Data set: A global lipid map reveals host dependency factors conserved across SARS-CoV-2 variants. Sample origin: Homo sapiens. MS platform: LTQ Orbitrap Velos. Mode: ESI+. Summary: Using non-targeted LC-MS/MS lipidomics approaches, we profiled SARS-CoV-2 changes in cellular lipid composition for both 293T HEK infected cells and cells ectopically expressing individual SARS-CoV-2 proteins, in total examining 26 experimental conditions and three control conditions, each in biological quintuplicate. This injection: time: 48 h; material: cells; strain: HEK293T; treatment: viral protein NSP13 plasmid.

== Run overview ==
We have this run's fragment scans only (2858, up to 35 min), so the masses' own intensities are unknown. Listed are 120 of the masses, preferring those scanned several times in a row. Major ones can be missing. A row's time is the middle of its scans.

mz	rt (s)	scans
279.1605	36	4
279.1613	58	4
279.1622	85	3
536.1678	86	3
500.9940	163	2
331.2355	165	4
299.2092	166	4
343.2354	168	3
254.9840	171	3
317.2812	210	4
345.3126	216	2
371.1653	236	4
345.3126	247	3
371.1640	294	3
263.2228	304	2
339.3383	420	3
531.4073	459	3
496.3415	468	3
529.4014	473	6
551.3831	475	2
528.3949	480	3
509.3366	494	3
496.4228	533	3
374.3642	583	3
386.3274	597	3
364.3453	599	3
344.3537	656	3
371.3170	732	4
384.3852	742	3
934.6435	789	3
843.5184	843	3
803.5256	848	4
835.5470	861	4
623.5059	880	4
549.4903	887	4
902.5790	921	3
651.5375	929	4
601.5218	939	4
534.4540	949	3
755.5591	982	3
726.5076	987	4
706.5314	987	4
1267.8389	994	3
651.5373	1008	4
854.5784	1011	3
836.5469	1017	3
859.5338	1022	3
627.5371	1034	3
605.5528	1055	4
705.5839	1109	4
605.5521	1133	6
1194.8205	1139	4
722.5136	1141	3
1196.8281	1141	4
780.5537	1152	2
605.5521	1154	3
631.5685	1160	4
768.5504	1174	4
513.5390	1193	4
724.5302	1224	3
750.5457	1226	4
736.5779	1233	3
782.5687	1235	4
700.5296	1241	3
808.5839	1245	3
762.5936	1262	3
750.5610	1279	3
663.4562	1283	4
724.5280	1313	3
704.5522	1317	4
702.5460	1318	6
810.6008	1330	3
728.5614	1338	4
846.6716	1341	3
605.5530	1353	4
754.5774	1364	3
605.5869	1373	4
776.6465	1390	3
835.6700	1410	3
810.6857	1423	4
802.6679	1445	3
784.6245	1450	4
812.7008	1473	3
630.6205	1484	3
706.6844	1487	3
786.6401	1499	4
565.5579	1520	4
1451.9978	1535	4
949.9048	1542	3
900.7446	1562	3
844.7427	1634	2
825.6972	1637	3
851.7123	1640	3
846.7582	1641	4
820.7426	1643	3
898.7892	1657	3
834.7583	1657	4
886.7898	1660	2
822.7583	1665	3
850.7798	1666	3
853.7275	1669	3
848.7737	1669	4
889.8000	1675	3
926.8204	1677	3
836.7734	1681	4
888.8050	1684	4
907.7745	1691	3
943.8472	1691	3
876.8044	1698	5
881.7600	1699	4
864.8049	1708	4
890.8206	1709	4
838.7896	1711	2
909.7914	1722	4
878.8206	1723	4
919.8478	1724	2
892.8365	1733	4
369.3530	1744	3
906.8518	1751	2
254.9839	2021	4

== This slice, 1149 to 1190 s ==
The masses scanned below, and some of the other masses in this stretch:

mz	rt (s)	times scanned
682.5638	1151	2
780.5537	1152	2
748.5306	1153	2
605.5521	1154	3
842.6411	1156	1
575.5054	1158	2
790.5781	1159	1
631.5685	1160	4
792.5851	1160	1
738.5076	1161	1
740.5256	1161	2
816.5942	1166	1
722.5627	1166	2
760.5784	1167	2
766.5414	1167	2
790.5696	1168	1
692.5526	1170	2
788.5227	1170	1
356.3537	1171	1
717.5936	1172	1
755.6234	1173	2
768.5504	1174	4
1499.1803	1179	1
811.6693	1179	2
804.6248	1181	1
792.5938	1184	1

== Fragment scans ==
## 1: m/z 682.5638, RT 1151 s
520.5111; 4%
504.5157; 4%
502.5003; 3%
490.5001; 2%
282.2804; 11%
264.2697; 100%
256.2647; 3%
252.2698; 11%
Likely the lipid HexCer 34:1;O2 (C40H77NO8, [M+H-H2O]+).
Peak assignments: m/z 252.2698 C17H34N+; m/z 264.2697 C18H34N+; m/z 282.2804 C18H36NO+; m/z 504.5157 C34H66NO+; m/z 520.5111 C34H66NO2+

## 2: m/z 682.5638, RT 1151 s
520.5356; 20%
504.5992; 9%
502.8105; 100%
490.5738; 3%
Likely inorganic or metal-containing ion.

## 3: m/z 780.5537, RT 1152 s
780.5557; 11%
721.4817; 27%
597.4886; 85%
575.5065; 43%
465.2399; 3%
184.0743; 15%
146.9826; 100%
Ion C42H80NNaO8P+, likely [M+Na]+ of C42H80NO8P; structure open.
Peak assignments: m/z 146.9826 C2H5NaO4P+; m/z 575.5065 C37H67O4+; m/z 721.4817 C39H71NaO8P+ (loss of C3H9N); m/z 780.5557 precursor

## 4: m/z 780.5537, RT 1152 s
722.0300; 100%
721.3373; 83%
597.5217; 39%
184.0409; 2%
The ion is C42H80NNaO8P+. This scan alone may not settle the call. Some main peaks are unassigned, so the spectrum may be mixed.

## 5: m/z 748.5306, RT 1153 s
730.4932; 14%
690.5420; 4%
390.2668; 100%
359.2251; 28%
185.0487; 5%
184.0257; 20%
Tentatively the lipid PE 38:5 (C43H76NO8P, [M+H-H2O]+).
Peak assignments: m/z 359.2251 C25H29NO+•; m/z 390.2668 C23H36NO4+

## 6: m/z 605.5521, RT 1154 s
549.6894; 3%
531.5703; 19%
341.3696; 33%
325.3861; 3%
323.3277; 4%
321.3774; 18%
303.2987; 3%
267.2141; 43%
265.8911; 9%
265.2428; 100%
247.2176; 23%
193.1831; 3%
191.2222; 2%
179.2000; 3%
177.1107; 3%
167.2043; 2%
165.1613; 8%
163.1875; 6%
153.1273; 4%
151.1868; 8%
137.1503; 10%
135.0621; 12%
Tentative composition C39H73O4+. This scan alone may not settle the call. Some main peaks are unassigned, so the spectrum may be mixed.

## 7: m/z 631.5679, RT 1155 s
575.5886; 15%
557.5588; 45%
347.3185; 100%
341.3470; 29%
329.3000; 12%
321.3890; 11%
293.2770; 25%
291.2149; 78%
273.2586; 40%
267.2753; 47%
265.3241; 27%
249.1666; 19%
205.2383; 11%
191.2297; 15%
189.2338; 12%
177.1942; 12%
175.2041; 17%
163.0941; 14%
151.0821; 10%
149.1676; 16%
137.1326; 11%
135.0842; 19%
Tentative composition C41H75O4+. Some main peaks are unassigned, so the spectrum may be mixed.

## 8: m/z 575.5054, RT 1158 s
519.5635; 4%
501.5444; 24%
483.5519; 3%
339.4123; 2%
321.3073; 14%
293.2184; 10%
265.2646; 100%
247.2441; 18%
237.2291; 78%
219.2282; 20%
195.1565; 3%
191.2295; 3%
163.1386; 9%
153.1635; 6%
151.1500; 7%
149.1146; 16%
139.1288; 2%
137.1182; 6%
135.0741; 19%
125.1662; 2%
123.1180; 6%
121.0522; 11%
Tentative composition C37H67O4+. This scan alone may not settle the call. Some main peaks are unassigned, so the spectrum may be mixed.

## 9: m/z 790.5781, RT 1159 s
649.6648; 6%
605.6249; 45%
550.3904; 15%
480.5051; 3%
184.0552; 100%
Tentative composition C46H81NO7P+. This scan alone may not settle the call. Some main peaks are unassigned, so the spectrum may be mixed.

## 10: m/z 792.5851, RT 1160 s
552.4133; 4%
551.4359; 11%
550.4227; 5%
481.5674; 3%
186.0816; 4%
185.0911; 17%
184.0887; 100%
Tentative composition C46H81NO7P+. What was isolated is the M+2 isotope of that ion.

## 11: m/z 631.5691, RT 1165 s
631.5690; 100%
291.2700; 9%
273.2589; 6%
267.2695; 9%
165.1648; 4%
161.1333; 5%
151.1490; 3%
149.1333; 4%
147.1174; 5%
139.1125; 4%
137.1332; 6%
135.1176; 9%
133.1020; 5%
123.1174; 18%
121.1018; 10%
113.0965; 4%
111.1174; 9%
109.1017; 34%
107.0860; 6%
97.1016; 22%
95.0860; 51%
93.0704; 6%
Ion C41H75O4+, likely [M+H-H2O]+ of C41H76O5; structure open.
Peak assignments: m/z 93.0704 C7H9+; m/z 95.0860 C7H11+; m/z 97.1016 C7H13+; m/z 107.0860 C8H11+; m/z 109.1017 C8H13+; m/z 111.1174 C8H15+; m/z 113.0965 C7H13O+; m/z 121.1018 C9H13+; m/z 123.1174 C9H15+; m/z 133.1020 C10H13+; m/z 135.1176 C10H15+; m/z 137.1332 C10H17+; m/z 139.1125 C9H15O+; m/z 147.1174 C11H15+; m/z 149.1333 C11H17+; m/z 151.1490 C11H19+; m/z 161.1333 C12H17+; m/z 165.1648 C12H21+; m/z 267.2695 C18H35O+; m/z 273.2589 C20H33+; m/z 291.2700 C20H35O+; m/z 631.5690 precursor

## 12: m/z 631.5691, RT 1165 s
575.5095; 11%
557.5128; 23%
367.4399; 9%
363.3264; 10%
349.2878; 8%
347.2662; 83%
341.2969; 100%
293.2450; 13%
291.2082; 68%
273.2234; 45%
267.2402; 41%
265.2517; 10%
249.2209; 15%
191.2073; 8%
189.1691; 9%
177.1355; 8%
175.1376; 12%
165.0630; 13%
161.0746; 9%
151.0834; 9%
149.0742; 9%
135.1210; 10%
Tentative composition C41H75O4+. This scan alone may not settle the call. Some main peaks are unassigned, so the spectrum may be mixed.

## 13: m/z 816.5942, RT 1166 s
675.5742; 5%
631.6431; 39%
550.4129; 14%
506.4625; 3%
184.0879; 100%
Tentative composition C48H83NO7P+. This scan alone may not settle the call.

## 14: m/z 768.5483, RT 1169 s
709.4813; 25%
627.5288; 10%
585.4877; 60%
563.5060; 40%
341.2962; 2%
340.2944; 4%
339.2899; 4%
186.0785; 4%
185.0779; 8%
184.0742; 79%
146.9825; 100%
The ion is C43H77NO8P+. What was isolated is the M+2 isotope of that ion.

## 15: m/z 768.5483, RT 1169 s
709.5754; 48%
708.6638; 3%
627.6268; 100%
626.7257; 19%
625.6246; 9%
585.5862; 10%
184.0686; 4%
The ion is C43H77NO8P+. What was isolated is the M+2 isotope of that ion.

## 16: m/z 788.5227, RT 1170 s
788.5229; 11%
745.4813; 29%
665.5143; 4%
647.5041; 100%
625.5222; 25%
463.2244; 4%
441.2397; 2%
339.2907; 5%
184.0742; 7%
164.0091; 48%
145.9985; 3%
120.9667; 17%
Tentative composition C43H76NNaO8P+.
Peak assignments: m/z 164.0091 C2H8NNaO4P+; m/z 339.2907 C21H39O3+; m/z 625.5222 C41H69O4+; m/z 745.4813 C41H71NaO8P+ (loss of C2H5N); m/z 788.5229 precursor

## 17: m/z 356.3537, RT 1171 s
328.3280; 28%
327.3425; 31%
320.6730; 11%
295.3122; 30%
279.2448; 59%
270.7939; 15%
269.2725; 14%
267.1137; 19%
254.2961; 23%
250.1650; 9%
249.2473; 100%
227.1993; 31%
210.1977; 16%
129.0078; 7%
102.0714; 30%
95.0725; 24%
Ion C22H46NO2+, likely [M+H]+ of C22H45NO2; structure open. Some main peaks are unassigned, so the spectrum may be mixed.

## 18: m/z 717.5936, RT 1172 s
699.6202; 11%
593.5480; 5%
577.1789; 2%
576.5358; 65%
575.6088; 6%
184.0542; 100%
The ion is C40H82N2O6P+. This scan alone may not settle the call. Some main peaks are unassigned, so the spectrum may be mixed.

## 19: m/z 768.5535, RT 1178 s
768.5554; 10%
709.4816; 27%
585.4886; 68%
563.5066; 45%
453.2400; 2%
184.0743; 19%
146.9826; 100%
Ion C41H80NNaO8P+, likely [M+Na]+ of C41H80NO8P; structure open.
Peak assignments: m/z 146.9826 C2H5NaO4P+; m/z 563.5066 C36H67O4+; m/z 709.4816 C38H71NaO8P+ (loss of C3H9N); m/z 768.5554 precursor

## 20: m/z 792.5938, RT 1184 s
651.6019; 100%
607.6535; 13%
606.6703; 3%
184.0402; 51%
Tentative composition C46H83NO7P+.
Peak assignments: m/z 184.0402 C11H6NO2+

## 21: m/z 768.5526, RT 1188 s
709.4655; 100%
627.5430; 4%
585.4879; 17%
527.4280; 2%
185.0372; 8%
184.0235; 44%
Tentative composition C41H80NNaO8P+. This scan alone may not settle the call.

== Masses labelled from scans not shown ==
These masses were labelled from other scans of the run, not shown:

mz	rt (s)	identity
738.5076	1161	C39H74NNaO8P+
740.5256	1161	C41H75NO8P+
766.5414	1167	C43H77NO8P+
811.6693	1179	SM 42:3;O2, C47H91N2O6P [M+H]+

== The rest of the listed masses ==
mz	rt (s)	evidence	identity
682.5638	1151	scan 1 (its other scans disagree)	likely HexCer 34:1;O2, C40H77NO8 [M+H-H2O]+
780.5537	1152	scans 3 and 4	probably C42H80NO8P [M+Na]+
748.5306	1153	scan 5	tentatively PE 38:5, C43H76NO8P [M+H-H2O]+
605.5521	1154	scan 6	tentatively C39H73O4+ (the spectrum may be mixed)
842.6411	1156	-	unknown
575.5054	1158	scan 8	tentatively C37H67O4+ (the spectrum may be mixed)
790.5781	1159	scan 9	tentatively C46H81NO7P+ (the spectrum may be mixed)
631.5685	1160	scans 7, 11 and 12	probably C41H76O5 [M+H-H2O]+
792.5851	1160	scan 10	perhaps an isotope peak of C46H81NO7P+
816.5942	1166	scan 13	tentatively C48H83NO7P+
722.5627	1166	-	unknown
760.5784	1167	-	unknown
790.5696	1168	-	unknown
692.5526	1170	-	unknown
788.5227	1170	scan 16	tentatively C43H76NNaO8P+
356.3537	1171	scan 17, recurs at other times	probably C22H45NO2 [M+H]+ (the spectrum may be mixed) (perhaps background, or a peak's tail)
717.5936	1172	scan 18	probably C40H82N2O6P+ (the spectrum may be mixed)
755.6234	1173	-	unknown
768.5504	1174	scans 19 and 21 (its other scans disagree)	probably C41H80NO8P [M+Na]+
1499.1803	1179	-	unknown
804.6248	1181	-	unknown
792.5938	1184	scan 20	tentatively C46H83NO7P+